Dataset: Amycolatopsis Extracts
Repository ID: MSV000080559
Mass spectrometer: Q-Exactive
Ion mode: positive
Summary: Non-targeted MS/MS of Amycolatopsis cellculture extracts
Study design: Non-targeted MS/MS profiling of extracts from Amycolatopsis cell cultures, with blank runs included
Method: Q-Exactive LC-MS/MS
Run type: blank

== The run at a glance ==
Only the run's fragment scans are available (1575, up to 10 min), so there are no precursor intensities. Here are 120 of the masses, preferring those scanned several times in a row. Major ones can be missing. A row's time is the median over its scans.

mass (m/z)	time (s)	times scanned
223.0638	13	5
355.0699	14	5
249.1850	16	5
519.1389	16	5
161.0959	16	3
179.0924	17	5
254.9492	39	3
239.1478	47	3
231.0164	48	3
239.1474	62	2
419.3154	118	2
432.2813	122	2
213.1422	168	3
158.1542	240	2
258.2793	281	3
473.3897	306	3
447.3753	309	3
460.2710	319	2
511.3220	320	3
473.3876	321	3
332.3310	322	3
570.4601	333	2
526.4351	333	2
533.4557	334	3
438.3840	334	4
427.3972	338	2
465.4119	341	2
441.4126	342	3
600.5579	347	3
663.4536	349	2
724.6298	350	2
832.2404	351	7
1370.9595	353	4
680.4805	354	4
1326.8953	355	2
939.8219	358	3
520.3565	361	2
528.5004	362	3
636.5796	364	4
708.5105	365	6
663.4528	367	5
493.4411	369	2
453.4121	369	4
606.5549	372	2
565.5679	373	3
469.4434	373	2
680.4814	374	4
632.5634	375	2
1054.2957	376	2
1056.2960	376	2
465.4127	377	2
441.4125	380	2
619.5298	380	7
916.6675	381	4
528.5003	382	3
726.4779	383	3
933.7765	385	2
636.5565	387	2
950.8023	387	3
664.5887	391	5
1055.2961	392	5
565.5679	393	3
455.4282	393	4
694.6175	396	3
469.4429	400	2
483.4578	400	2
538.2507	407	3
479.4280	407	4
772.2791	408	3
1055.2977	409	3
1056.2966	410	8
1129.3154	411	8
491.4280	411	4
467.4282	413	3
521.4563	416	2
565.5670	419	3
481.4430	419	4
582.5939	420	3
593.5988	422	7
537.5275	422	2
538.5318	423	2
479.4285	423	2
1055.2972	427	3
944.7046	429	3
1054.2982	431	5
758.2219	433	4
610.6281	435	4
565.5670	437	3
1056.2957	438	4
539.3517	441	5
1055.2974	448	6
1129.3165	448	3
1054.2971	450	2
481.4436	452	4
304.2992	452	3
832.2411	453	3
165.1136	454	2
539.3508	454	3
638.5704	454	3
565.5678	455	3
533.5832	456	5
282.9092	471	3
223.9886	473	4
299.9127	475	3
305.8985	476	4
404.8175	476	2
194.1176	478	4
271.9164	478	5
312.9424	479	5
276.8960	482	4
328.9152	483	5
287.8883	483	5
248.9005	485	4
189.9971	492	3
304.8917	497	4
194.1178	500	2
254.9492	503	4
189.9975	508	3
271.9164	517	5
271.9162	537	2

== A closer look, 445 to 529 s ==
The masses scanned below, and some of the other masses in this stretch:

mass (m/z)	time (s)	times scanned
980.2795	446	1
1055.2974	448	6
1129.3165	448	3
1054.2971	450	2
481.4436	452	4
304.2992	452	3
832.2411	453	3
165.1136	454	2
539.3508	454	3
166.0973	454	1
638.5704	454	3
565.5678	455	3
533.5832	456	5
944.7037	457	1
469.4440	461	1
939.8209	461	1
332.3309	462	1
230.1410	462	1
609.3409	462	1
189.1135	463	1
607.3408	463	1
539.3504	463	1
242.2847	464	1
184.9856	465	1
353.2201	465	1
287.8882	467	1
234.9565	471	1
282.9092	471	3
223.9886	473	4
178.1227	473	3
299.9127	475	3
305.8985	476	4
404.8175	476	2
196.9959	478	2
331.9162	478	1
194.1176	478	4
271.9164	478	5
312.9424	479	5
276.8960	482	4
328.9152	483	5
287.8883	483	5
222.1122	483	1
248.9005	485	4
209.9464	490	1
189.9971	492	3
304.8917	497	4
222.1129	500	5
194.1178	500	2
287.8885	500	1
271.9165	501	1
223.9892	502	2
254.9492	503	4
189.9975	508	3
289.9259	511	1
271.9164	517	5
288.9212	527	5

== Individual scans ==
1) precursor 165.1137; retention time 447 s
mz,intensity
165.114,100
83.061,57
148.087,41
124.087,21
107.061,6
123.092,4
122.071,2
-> The ion is C8H13N4+. Confidence 1.00.

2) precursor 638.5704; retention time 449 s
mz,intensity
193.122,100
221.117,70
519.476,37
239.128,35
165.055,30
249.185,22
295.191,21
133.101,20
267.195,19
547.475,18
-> Assigned product ions: 519.476 C34H63O3+, 221.117 C13H17O3+, 193.122 C12H17O2+. C39H76NO5+; most likely C39H72O5 as [M+NH4]+. No structure assigned. Confidence 0.93.

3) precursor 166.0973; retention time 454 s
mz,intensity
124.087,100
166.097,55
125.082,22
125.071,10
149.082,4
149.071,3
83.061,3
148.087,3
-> C8H12N3O+; most likely C8H11N3O as [M+H]+. No structure assigned. Confidence 0.89.
Possible structures for C8H11N3O [M+H]+ (probability):
N-(2,5-dimethylpyrimidin-4-yl)acetamide, CC(=O)Nc1nc(C)ncc1C (in silico), p=9%
CC(=O)Nc1cnc(C)nc1C (in silico), p=4%
CC(=O)Nc1nc(C)cnc1C (in silico), p=4%
something else, p=83%

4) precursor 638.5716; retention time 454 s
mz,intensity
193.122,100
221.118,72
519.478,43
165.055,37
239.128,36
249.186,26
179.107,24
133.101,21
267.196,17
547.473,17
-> Assigned product ions: 221.118 C13H17O3+, 193.122 C12H17O2+. C39H76NO5+; most likely C39H72O5 as [M+NH4]+. No structure assigned. Confidence 0.93.

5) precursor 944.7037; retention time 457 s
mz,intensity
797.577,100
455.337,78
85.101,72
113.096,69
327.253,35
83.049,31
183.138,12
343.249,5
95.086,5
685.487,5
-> Ion formula probably C52H98NO13+. Confidence 0.61.
Possible structures for C52H94O13 [M+NH4]+ (probability):
CCCCCCC(=O)OCC(COCC(COC(=O)CCCCCC)(COC(=O)CCCCCC)COC(=O)CCCCCC)(COC(=O)CCCCCC)COC(=O)CCCCCC, p=13%
something else, p=87%

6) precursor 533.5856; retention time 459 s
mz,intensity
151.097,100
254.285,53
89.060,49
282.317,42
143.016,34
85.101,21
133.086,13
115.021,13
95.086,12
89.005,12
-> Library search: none. No confident formula. By mass alone: 95.086 C7H11+, 89.060 C4H9O2+, 85.101 C6H13+. Commonly read as 89.060 (polyethylene glycol unit), though other structures fit.

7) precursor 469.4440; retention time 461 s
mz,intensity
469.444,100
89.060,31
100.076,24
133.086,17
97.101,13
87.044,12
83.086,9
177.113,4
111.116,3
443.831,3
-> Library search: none. No confident formula. By mass alone: 111.116 C8H15+, 97.101 C7H13+, 89.060 C4H9O2+, 87.044 C4H7O2+, 83.086 C6H11+. Commonly read as 89.060 (polyethylene glycol unit), though other structures fit.

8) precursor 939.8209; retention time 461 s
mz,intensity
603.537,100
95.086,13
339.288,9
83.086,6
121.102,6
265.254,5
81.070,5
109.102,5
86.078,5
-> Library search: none. No confident formula. By mass alone: 121.102 C9H13+, 95.086 C7H11+, 83.086 C6H11+, 81.070 C6H9+.

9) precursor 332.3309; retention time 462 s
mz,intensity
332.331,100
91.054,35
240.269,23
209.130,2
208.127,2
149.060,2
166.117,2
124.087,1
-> Assigned ions: 240.269 C16H34N+, 91.054 C7H7+. The ion is C23H42N+. Confidence 1.00. Likely class: Benzene and substituted derivatives.

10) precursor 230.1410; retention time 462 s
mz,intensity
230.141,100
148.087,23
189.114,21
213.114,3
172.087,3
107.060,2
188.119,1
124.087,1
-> Ion formula probably C12H16N5+. Confidence 0.70.

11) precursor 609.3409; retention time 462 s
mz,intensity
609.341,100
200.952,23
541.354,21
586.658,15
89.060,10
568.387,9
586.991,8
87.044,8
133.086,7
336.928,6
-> The ion is C34H50NaO8+. This ion alone may not settle the call.

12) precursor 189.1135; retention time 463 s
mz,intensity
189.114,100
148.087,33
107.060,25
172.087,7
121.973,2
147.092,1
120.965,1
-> Fragment formulas: 172.087 C10H10N3+, 148.087 C8H10N3+, 107.060 C6H7N2+. The ion is C10H13N4+. May be an in-source fragment. Confidence 0.99.

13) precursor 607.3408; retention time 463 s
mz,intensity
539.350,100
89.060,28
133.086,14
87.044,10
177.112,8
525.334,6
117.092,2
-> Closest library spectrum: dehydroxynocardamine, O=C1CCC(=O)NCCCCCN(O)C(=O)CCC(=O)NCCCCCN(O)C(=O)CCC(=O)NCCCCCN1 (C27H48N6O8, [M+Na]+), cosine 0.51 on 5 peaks; too weak to name it. Ranked ion formulas (unconfirmed): C33H52O8P+, score 0.23. By mass alone: 89.060 C4H9O2+, 87.044 C4H7O2+. Commonly read as 89.060 (polyethylene glycol unit), though other structures fit.

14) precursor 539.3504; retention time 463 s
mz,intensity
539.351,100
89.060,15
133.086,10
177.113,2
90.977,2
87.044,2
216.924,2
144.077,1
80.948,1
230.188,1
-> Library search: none. No confident formula. By mass alone: 89.060 C4H9O2+, 87.044 C4H7O2+. Commonly read as 89.060 (polyethylene glycol unit), though other structures fit.

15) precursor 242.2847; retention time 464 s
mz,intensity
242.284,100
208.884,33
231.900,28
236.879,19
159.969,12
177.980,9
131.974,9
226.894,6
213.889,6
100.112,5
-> Ion formula probably C16H36N+.

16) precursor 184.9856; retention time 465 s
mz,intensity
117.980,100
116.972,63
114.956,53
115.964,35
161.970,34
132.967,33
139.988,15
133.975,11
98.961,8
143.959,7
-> Likely inorganic or metal-containing ion. Confidence 0.80.

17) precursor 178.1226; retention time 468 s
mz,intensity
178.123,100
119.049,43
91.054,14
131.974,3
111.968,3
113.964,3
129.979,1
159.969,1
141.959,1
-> The ion is C11H16NO+. Confidence 1.00.
Possible structures for C11H16NO [M]+ (probability):
[(E)-2-(4-hydroxyphenyl)ethenyl]-trimethylazanium, C[N+](C)(C)C=Cc1ccc(O)cc1, p=12%
trimethyl(phenacyl)azanium, C[N+](C)(C)CC(=O)c1ccccc1, p=10%
trimethyl-(4-methylbenzoyl)azanium, Cc1ccc(C(=O)[N+](C)(C)C)cc1, p=6%
(2-formylphenyl)methyl-trimethylazanium, C[N+](C)(C)Cc1ccccc1C=O, p=5%
something else, p=67%

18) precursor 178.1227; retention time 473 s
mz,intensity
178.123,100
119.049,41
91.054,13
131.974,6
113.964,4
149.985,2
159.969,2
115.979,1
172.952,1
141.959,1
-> Assigned product ions: 119.049 C8H7O+, 91.054 C7H7+. The ion is C11H16NO+. Confidence 1.00.
Possible structures for C11H16NO [M]+ (probability):
[(E)-2-(4-hydroxyphenyl)ethenyl]-trimethylazanium, C[N+](C)(C)C=Cc1ccc(O)cc1, p=12%
trimethyl(phenacyl)azanium, C[N+](C)(C)CC(=O)c1ccccc1, p=10%
trimethyl-(4-methylbenzoyl)azanium, Cc1ccc(C(=O)[N+](C)(C)C)cc1, p=6%
(2-formylphenyl)methyl-trimethylazanium, C[N+](C)(C)Cc1ccccc1C=O, p=5%
something else, p=67%

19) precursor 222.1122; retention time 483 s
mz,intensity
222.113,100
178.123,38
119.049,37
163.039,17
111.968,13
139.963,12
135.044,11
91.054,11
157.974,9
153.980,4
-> The ion is C12H16NO3+. Confidence 1.00.

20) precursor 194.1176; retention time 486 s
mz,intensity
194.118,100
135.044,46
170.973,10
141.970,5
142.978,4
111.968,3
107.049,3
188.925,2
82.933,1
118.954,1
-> The ion is C11H16NO2+. Confidence 0.99.

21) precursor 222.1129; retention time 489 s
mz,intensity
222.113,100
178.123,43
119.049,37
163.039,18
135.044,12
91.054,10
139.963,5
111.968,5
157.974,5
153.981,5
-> Fragments: 178.123 C11H16NO+, 163.039 C9H7O3+, 119.049 C8H7O+. The ion is C12H16NO3+. Confidence 1.00.

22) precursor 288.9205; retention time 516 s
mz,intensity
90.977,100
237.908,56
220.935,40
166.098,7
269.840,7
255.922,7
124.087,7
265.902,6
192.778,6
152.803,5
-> Likely inorganic or metal-containing ion. Confidence 0.80.

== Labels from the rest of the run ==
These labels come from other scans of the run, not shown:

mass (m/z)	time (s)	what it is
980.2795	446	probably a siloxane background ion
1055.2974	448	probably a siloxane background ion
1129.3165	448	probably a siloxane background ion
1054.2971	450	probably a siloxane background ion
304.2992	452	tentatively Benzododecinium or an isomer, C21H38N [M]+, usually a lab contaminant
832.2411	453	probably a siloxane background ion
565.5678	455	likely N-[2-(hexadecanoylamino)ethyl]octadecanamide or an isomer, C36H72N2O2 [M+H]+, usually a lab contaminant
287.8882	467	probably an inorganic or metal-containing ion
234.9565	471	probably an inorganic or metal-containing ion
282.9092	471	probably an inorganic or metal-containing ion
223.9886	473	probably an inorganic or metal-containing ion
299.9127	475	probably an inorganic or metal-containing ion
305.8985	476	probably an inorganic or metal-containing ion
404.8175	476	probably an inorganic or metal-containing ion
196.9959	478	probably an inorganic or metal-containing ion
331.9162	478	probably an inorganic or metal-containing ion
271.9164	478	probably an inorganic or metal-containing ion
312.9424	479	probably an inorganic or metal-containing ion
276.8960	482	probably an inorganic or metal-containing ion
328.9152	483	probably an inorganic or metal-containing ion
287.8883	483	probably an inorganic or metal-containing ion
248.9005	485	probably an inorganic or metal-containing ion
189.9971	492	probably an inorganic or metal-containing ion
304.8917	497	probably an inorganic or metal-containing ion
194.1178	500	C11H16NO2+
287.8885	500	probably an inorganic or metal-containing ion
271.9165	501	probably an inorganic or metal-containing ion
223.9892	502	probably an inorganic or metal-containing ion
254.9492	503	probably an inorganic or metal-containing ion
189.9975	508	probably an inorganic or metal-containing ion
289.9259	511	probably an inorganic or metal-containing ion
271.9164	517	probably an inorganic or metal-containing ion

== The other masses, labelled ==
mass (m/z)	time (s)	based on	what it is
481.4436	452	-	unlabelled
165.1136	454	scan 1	C8H13N4+
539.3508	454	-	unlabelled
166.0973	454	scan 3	probably C8H11N3O [M+H]+
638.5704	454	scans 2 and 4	probably C39H72O5 [M+NH4]+
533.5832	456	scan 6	unlabelled
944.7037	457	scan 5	tentatively C52H98NO13+
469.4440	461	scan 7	unlabelled
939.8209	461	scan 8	unlabelled
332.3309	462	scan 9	C23H42N+
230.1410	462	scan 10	tentatively C12H16N5+
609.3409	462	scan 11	probably C34H50NaO8+
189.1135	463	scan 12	C10H13N4+
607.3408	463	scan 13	unlabelled
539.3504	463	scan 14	unlabelled
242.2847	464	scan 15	tentatively C16H36N+
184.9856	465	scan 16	probably an inorganic or metal-containing ion
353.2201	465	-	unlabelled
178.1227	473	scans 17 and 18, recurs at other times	C11H16NO+ (perhaps background, or a peak's tail)
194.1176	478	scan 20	C11H16NO2+
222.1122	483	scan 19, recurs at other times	C12H16NO3+ (perhaps background, or a peak's tail)
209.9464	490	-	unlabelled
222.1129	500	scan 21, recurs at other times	C12H16NO3+ (perhaps background, or a peak's tail)
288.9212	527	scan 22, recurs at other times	probably an inorganic or metal-containing ion (perhaps background, or a peak's tail)